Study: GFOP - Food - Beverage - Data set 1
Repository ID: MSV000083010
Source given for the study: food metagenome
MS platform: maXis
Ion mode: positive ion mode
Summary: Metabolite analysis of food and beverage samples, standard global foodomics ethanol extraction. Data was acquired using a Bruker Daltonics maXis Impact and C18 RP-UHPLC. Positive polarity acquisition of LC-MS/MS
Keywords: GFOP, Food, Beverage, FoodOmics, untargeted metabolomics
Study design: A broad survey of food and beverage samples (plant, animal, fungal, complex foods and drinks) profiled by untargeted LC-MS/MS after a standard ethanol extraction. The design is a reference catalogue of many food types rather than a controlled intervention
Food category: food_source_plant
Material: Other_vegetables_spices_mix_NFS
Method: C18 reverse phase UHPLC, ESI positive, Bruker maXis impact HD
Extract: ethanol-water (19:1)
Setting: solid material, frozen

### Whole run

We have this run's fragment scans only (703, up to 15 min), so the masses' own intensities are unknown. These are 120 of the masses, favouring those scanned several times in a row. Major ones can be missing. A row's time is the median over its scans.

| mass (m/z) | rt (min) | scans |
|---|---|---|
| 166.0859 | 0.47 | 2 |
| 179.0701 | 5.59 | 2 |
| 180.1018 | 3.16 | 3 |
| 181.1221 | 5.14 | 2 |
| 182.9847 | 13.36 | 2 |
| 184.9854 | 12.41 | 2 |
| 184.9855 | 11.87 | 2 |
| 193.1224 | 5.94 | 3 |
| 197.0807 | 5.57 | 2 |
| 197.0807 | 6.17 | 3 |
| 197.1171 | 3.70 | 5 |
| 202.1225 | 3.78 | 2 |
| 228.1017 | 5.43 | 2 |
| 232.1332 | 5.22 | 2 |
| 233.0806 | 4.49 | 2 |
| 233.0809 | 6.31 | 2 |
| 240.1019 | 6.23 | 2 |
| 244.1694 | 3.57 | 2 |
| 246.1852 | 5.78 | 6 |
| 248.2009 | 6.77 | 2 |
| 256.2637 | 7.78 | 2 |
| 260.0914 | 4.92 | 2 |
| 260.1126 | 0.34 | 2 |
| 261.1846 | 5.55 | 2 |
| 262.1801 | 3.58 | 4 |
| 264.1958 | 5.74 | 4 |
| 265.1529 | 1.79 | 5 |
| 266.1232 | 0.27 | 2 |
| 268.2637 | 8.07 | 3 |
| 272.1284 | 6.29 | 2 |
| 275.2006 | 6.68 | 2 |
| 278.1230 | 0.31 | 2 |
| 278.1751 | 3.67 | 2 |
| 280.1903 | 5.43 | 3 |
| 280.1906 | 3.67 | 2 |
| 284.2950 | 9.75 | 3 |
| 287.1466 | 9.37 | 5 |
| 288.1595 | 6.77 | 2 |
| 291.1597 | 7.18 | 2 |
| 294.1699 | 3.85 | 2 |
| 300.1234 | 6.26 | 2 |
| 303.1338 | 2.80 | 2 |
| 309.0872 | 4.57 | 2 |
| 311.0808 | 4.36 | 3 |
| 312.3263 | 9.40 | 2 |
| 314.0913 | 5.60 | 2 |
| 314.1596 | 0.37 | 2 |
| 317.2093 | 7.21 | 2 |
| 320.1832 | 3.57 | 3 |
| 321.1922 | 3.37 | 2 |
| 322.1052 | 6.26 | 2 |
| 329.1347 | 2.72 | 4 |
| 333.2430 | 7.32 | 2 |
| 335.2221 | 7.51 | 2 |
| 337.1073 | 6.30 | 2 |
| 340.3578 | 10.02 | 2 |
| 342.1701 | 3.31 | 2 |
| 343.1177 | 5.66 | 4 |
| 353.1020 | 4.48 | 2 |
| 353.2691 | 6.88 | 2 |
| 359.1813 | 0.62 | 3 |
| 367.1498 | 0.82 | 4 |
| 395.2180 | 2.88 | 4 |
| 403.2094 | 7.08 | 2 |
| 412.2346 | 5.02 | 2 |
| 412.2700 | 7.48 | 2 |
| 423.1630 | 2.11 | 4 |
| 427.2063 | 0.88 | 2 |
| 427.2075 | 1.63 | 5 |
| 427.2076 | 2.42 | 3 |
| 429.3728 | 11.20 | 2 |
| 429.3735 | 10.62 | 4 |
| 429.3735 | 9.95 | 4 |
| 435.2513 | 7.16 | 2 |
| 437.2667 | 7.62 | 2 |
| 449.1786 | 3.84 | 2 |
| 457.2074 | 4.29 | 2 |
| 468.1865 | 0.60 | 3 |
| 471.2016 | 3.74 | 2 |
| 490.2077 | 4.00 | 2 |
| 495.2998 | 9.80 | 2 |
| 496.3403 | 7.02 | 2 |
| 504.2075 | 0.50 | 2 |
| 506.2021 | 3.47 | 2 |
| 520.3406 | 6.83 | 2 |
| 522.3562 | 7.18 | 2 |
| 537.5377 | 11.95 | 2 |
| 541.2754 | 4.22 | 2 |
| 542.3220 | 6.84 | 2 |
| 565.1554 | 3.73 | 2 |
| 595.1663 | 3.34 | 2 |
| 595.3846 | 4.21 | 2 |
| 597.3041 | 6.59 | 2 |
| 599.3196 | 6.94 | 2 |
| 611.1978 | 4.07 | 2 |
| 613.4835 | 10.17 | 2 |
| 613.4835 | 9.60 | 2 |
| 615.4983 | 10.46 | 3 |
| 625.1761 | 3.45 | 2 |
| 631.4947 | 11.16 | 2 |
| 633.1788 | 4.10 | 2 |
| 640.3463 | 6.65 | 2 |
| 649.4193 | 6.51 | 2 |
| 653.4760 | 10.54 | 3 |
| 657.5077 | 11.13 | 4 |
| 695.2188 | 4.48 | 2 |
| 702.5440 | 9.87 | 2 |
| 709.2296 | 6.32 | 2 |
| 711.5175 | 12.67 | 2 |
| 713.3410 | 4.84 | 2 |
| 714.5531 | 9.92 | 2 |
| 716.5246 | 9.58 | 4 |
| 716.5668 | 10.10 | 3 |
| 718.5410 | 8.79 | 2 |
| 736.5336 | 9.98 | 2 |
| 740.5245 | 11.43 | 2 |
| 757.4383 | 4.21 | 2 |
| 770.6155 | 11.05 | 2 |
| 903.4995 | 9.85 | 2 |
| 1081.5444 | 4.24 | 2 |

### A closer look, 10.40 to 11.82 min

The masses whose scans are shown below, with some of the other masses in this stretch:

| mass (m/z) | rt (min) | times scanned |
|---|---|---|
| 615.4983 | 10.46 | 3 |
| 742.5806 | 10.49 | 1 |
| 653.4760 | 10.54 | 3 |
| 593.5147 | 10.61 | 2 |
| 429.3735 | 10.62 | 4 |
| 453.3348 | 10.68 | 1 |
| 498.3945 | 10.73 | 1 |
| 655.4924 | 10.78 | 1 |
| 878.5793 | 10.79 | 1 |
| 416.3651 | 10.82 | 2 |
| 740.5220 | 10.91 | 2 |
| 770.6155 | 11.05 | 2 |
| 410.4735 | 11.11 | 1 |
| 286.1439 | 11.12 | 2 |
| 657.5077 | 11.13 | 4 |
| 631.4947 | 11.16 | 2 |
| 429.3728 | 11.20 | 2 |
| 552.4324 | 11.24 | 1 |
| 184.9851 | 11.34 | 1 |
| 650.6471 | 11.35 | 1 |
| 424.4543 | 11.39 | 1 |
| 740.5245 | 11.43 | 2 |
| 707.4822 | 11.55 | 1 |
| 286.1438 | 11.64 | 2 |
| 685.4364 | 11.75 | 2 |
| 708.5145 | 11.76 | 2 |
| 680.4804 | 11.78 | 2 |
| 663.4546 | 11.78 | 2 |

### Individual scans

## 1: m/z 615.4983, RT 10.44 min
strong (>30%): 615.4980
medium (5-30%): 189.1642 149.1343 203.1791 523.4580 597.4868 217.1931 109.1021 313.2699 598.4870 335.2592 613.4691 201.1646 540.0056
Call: Composition C39H67O5+; not identified further.

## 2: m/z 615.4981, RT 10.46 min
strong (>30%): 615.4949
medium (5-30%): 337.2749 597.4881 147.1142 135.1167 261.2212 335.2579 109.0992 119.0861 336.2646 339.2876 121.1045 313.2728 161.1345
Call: Composition C39H67O5+; not identified further. A better scan would help confirm this.

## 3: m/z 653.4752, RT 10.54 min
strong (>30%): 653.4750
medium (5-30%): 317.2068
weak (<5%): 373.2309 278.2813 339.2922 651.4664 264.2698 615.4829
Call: Composition C39H66NaO6+; not identified further. This ion alone may not settle the call.

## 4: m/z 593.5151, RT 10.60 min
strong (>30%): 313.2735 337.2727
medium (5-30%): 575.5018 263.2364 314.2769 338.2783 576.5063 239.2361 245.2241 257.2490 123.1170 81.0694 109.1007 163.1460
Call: Ion formula probably C37H69O5+.
Peak assignments: 575.5018: C37H67O4+ loss of H2O | 337.2727: C21H37O3+ | 313.2735: C19H37O3+ | 263.2364: C18H31O+ | 239.2361: C16H31O+ | 123.1170: C9H15+ | 109.1007: C8H13+ | 81.0694: C6H9+

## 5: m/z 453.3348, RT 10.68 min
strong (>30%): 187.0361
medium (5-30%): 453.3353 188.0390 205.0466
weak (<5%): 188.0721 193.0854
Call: Ion formula probably C28H46NaO3+.
Candidates for C28H46O3 [M+Na]+, with the chance of each: 0.11 Cc1c(O)cc2c(c1C=O)OC(C)(CCCC(C)CCCC(C)CCCC(C)C)CC2 | 0.10 Cc1cc(O)c(C=O)c2c1OC(C)(CCCC(C)CCCC(C)CCCC(C)C)CC2 | 0.06 CC(=O)c1c(O)ccc2c1OC(C)(CCCC(C)CCCC(C)CCCC(C)C)CC2 | 0.04 CC(=O)c1cc2c(cc1O)OC(C)(CCCC(C)CCCC(C)CCCC(C)C)CC2 | 0.69 other
Peak assignments: 453.3353: C28H46NaO3+ precursor | 187.0361: C9H8NaO3+

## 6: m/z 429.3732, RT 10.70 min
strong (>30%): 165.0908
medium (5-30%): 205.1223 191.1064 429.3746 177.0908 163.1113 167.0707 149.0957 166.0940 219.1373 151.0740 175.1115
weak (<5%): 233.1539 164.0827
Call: Ion formula probably C29H49O2+.
Peak assignments: 429.3746: C29H49O2+ precursor | 233.1539: C15H21O2+ | 219.1373: C14H19O2+ | 205.1223: C13H17O2+ | 191.1064: C12H15O2+ | 177.0908: C11H13O2+ | 175.1115: C12H15O+ | 165.0908: C10H13O2+ | 163.1113: C11H15O+ | 149.0957: C10H13O+

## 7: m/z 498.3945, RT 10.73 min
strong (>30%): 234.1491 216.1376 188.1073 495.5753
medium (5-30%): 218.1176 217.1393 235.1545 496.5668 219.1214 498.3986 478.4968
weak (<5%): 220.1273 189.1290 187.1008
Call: Ion formula probably C32H52NO3+.
Peak assignments: 498.3986: C32H52NO3+ precursor | 234.1491: C14H20NO2+ | 218.1176: C13H16NO2+ | 216.1376: C14H18NO+ | 188.1073: C12H14NO+

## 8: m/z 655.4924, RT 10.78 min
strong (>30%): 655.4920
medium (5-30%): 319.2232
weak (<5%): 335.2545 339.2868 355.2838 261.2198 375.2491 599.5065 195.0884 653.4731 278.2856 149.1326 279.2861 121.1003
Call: Ion formula probably C39H68NaO6+.
Peak assignments: 655.4920: C39H68NaO6+ precursor | 375.2491: C21H36NaO4+ | 355.2838: C21H39O4+ | 339.2868: C19H40NaO3+ | 335.2545: C19H36NaO3+ | 319.2232: C18H32NaO3+ | 149.1326: C11H17+ | 121.1003: C9H13+

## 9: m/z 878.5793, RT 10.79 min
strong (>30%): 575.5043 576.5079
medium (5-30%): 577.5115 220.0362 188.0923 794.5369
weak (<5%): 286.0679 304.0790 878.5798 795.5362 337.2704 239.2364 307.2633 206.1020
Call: [M+H]+ of C45H84NO13P; a weak lead is CCCCCC=CCC=CCCCCCCCC(=O)OC(COC(=O)CCCCCCCCCCCCCCC)COP(=O)(O)OCCNCC1(O)OCC(O)C(O)C1O or something close to it. Likely class: Glycerophospholipids.
Peak assignments: 878.5798: C45H85NO13P+ precursor | 575.5043: C37H67O4+ | 304.0790: C8H19NO9P+ | 286.0679: C8H17NO8P+ | 220.0362: C7H11NO5P+ | 188.0923: C8H14NO4+

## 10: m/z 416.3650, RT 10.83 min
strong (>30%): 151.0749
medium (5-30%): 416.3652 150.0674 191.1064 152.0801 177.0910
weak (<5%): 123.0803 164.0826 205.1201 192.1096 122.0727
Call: Tentative formulas, best first: C24H51NO2P+ 0.18.

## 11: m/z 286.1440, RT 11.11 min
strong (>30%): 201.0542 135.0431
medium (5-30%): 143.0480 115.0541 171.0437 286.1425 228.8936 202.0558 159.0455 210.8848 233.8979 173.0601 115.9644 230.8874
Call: Composition C17H20NO3+; not identified further. A better scan would help confirm this.
Peak assignments: 286.1425: C17H20NO3+ precursor | 201.0542: C12H9O3+ loss of C5H11N | 173.0601: C11H9O2+ | 171.0437: C11H7O2+ | 143.0480: C10H7O+ | 135.0431: C8H7O2+ | 115.0541: C9H7+

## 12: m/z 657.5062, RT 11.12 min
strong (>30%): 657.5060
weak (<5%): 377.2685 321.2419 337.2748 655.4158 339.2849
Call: Ion formula probably C39H70NaO6+.
Peak assignments: 657.5060: C39H70NaO6+ precursor | 377.2685: C23H37O4+ | 339.2849: C19H40NaO3+ | 337.2748: C21H37O3+ | 321.2419: C20H33O3+

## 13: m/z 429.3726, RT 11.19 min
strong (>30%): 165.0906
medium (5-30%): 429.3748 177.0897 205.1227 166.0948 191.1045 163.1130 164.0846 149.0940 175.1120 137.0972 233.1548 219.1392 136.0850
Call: Composition C29H49O2+; not identified further. Likely class: Prenol lipids. A better scan would help confirm this.
Peak assignments: 429.3748: C29H49O2+ precursor | 205.1227: C13H17O2+ | 175.1120: C12H15O+ | 165.0906: C10H13O2+

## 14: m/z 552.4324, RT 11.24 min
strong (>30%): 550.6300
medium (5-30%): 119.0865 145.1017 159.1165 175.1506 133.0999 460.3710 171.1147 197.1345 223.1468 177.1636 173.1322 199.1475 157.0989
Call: Low-mass fragments fit 173.1322 C13H17+, 159.1165 C12H15+, 145.1017 C11H13+.

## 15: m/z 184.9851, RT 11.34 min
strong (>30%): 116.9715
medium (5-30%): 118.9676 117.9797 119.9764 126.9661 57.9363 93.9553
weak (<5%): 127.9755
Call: Likely inorganic or metal-containing ion.

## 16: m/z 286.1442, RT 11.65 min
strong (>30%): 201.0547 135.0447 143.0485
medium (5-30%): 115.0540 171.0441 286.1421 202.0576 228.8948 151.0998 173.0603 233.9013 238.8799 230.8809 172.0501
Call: Composition C17H20NO3+; not identified further. Likely class: Benzodioxoles. A better scan would help confirm this.
Peak assignments: 286.1421: C17H20NO3+ precursor | 201.0547: C12H9O3+ loss of C5H11N | 173.0603: C11H9O2+ | 171.0441: C11H7O2+ | 143.0485: C10H7O+ | 135.0447: C8H7O2+ | 115.0540: C9H7+

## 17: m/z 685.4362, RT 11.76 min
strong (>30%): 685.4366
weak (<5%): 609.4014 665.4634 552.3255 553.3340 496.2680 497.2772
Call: Ion formula probably C42H63NaO4P+. This ion alone may not settle the call.

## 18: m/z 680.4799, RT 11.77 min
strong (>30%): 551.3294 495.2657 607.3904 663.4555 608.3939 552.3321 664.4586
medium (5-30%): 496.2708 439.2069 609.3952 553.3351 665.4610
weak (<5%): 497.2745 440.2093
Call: [M+NH4]+ of C42H63O4P, probably Tris(2,4-di-tert-butylphenyl)phosphate, CC(C)(C)c1ccc(OP(=O)(Oc2ccc(C(C)(C)C)cc2C(C)(C)C)Oc2ccc(C(C)(C)C)cc2C(C)(C)C)c(C(C)(C)C)c1. Likely class: Organic phosphoric acids and derivatives.
Candidates for C42H63O4P [M+NH4]+, with the chance of each: 0.80 Tris(2,4-di-tert-butylphenyl)phosphate, CC(C)(C)c1ccc(OP(=O)(Oc2ccc(C(C)(C)C)cc2C(C)(C)C)Oc2ccc(C(C)(C)C)cc2C(C)(C)C)c(C(C)(C)C)c1 | 0.20 other
Peak assignments: 663.4555: C42H64O4P+ loss of NH3 | 607.3904: C38H56O4P+ loss of C4H11N | 551.3294: C34H48O4P+ | 495.2657: C30H40O4P+

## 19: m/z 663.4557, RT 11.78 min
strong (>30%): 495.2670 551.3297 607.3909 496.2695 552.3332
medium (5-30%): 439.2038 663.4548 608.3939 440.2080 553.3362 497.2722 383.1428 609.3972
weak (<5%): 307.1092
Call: Comes out with scan 18, and the two masses fit one molecule, C42H63O4P, as [M+NH4]+ there and [M+H]+ here. Putatively Tris(2,4-di-tert-butylphenyl)phosphate (C42H63O4P, [M+H]+): CC(C)(C)c1ccc(OP(=O)(Oc2ccc(C(C)(C)C)cc2C(C)(C)C)Oc2ccc(C(C)(C)C)cc2C(C)(C)C)c(C(C)(C)C)c1.
Peak assignments: 663.4548: C42H64O4P+ precursor | 607.3909: C38H56O4P+ loss of C4H8 | 551.3297: C34H48O4P+ | 495.2670: C30H40O4P+ | 439.2038: C26H32O4P+

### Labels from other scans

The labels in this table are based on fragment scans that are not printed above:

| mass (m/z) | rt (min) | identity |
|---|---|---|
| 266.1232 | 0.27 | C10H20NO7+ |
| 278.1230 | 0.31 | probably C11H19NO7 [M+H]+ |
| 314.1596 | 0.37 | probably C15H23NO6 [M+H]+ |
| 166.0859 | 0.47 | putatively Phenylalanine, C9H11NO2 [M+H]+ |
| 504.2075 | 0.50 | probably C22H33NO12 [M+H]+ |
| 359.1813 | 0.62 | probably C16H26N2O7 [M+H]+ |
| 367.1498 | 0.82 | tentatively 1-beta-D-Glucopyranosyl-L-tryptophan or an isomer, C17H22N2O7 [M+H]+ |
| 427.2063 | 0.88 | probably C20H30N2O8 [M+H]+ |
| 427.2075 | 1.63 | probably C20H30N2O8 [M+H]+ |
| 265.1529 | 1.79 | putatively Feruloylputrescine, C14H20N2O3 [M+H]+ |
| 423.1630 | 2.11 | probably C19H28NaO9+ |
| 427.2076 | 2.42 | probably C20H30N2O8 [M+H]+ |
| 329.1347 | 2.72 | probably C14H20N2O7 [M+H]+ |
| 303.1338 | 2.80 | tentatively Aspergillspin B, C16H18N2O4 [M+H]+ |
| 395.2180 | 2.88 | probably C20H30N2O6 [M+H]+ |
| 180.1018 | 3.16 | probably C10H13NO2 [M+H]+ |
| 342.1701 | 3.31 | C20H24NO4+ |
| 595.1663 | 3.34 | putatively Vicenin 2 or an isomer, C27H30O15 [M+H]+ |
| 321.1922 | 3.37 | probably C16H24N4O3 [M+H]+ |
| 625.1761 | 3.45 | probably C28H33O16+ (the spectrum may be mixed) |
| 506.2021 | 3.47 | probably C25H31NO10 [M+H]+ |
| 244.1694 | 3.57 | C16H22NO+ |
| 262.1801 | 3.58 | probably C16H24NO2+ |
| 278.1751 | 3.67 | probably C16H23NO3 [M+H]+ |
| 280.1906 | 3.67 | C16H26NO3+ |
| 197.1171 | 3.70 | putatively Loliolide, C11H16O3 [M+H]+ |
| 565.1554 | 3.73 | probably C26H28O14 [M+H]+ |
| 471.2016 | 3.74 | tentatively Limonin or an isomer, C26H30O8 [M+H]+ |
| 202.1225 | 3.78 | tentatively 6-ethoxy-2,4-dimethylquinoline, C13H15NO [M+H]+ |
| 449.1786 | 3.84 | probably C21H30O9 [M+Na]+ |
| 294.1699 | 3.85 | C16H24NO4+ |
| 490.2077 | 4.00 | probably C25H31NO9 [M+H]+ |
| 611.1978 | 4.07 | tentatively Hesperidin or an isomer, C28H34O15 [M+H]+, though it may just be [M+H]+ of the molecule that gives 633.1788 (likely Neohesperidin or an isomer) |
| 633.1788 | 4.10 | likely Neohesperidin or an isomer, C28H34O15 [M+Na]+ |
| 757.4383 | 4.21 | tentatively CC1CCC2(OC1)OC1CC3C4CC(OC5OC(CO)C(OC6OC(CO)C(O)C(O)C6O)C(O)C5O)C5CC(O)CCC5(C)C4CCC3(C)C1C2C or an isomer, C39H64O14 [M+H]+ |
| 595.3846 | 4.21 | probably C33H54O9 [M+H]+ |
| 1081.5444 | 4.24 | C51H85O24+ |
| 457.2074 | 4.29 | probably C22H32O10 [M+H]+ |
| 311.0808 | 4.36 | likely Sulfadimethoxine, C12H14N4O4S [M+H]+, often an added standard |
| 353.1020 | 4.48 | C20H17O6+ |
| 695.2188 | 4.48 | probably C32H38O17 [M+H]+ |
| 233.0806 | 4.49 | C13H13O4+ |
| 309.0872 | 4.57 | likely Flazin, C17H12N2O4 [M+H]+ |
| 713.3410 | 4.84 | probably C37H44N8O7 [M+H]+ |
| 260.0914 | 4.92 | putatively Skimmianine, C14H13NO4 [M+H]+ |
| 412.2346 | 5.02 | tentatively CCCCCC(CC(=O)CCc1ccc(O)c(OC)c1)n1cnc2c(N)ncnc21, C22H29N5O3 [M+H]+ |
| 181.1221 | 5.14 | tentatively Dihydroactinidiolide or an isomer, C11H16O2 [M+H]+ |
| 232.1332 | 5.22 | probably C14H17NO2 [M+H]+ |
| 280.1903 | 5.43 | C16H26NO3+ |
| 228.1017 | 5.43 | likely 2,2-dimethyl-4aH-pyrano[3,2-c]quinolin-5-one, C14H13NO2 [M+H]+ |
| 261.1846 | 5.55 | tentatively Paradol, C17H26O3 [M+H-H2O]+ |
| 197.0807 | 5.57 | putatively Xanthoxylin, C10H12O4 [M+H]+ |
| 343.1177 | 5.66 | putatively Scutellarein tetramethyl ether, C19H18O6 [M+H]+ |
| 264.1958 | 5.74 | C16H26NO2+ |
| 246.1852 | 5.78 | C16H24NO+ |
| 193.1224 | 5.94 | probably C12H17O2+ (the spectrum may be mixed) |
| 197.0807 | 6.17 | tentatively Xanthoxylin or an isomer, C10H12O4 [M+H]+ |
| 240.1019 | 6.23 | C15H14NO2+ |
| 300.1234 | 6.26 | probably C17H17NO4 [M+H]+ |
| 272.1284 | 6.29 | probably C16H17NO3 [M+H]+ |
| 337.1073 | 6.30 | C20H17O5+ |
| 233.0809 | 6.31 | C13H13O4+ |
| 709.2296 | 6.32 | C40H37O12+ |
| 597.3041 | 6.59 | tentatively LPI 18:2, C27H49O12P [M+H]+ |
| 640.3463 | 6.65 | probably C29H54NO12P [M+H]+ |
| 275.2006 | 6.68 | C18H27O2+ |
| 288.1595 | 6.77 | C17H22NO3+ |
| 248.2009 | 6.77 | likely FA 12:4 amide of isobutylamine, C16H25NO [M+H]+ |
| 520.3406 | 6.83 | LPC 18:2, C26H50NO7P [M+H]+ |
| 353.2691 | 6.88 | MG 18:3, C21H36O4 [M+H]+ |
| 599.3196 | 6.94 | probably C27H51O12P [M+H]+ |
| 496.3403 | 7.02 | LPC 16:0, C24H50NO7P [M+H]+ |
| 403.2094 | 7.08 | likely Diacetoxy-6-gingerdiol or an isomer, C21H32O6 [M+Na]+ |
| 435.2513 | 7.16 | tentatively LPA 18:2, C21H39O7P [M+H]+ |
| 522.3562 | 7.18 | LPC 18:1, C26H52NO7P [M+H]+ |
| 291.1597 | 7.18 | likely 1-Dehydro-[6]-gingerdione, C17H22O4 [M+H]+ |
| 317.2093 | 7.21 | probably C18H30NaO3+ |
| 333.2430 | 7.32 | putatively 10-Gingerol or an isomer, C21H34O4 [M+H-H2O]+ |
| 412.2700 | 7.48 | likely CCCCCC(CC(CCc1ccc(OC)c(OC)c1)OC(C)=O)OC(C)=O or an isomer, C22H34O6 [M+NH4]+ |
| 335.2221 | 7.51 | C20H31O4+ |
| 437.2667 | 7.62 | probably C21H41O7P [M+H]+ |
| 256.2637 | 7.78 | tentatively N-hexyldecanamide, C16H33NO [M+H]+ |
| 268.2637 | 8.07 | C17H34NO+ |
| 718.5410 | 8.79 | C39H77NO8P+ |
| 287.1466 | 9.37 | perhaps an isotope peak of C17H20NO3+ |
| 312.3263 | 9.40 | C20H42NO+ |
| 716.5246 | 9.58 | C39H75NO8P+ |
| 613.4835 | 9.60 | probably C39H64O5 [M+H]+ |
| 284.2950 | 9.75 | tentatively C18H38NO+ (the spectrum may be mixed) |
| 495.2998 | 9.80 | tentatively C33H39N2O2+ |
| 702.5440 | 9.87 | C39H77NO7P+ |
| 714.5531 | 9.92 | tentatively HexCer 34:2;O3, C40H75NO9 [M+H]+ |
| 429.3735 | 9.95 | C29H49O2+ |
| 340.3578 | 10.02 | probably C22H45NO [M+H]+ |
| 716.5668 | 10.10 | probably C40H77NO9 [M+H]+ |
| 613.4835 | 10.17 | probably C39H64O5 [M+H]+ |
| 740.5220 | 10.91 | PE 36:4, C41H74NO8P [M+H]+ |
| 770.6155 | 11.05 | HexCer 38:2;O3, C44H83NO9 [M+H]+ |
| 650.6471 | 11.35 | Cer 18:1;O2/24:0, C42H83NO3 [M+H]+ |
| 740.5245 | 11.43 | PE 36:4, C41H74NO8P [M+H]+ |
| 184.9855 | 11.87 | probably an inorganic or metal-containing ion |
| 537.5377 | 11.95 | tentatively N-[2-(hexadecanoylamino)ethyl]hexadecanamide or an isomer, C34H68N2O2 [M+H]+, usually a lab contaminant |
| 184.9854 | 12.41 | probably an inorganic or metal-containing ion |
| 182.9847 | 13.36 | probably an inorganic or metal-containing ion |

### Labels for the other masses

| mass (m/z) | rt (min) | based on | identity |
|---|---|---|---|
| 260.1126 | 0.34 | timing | probably [M+H-H2O]+ of the molecule that gives 278.1230 (C11H19NO7) |
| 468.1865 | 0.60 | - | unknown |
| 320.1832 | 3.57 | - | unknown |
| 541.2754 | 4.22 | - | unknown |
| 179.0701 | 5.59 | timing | probably [M+H-H2O]+ of the molecule that gives 197.0807 (putatively Xanthoxylin) |
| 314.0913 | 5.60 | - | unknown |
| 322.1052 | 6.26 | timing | probably [M+Na]+ of the molecule that gives 300.1234 (C17H17NO4) |
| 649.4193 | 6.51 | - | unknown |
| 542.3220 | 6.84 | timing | probably [M+Na]+ of the molecule that gives 520.3406 (LPC 18:2) |
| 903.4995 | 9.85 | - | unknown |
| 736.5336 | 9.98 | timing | probably [M+Na]+ of the molecule that gives 714.5531 (tentatively HexCer 34:2;O3) |
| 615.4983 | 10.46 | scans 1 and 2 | probably C39H67O5+ |
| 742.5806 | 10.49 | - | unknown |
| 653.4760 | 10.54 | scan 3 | probably C39H66NaO6+ |
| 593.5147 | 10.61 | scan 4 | tentatively C37H69O5+ |
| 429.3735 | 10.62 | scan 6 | tentatively C29H49O2+ |
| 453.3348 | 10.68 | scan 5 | tentatively C28H46NaO3+ |
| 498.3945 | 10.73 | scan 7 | tentatively C32H52NO3+ |
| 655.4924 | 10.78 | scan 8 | tentatively C39H68NaO6+ |
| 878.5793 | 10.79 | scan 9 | tentatively CCCCCC=CCC=CCCCCCCCC(=O)OC(COC(=O)CCCCCCCCCCCCCCC)COP(=O)(O)OCCNCC1(O)OCC(O)C(O)C1O or an isomer, C45H84NO13P [M+H]+ |
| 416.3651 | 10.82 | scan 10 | unknown |
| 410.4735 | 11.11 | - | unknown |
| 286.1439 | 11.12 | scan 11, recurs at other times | probably C17H20NO3+ (perhaps background, or a peak's tail) |
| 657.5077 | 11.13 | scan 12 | tentatively C39H70NaO6+ |
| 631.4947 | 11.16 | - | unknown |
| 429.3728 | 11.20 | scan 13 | probably C29H49O2+ |
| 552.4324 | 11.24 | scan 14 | unknown |
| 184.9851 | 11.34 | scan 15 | probably an inorganic or metal-containing ion |
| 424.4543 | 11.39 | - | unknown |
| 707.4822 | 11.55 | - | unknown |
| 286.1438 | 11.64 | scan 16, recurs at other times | probably C17H20NO3+ (perhaps background, or a peak's tail) |
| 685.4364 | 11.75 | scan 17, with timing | probably [M+Na]+ of the molecule that gives 663.4546 (putatively Tris(2,4-di-tert-butylphenyl)phosphate), usually a lab contaminant |
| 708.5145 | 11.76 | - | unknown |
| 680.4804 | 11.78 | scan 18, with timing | probably [M+NH4]+ of the molecule that gives 663.4546 (putatively Tris(2,4-di-tert-butylphenyl)phosphate), usually a lab contaminant |
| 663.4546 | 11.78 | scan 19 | putatively Tris(2,4-di-tert-butylphenyl)phosphate, C42H63O4P [M+H]+, usually a lab contaminant |
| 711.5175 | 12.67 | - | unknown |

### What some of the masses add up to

- At 0.31 min, 2 masses probably come from one molecule, C11H19NO7: 278.1230 [M+H]+ and 260.1126 [M+H-H2O]+.
- At 5.57 min, 2 masses probably come from one molecule, putatively Xanthoxylin (C10H12O4): 197.0807 [M+H]+ and 179.0701 [M+H-H2O]+.
- At 6.26 min, 2 masses probably come from one molecule, C17H17NO4: 300.1234 [M+H]+ and 322.1052 [M+Na]+.
- At 6.83 min, 2 masses probably come from one molecule, LPC 18:2 (C26H50NO7P): 520.3406 [M+H]+ and 542.3220 [M+Na]+.
- At 9.92 min, 2 masses probably come from one molecule, tentatively HexCer 34:2;O3 (C40H75NO9): 714.5531 [M+H]+ and 736.5336 [M+Na]+.
- At 11.78 min, 3 masses probably come from one molecule, putatively Tris(2,4-di-tert-butylphenyl)phosphate (C42H63O4P), usually a lab contaminant: 663.4546 [M+H]+, 685.4364 [M+Na]+ and 680.4804 [M+NH4]+.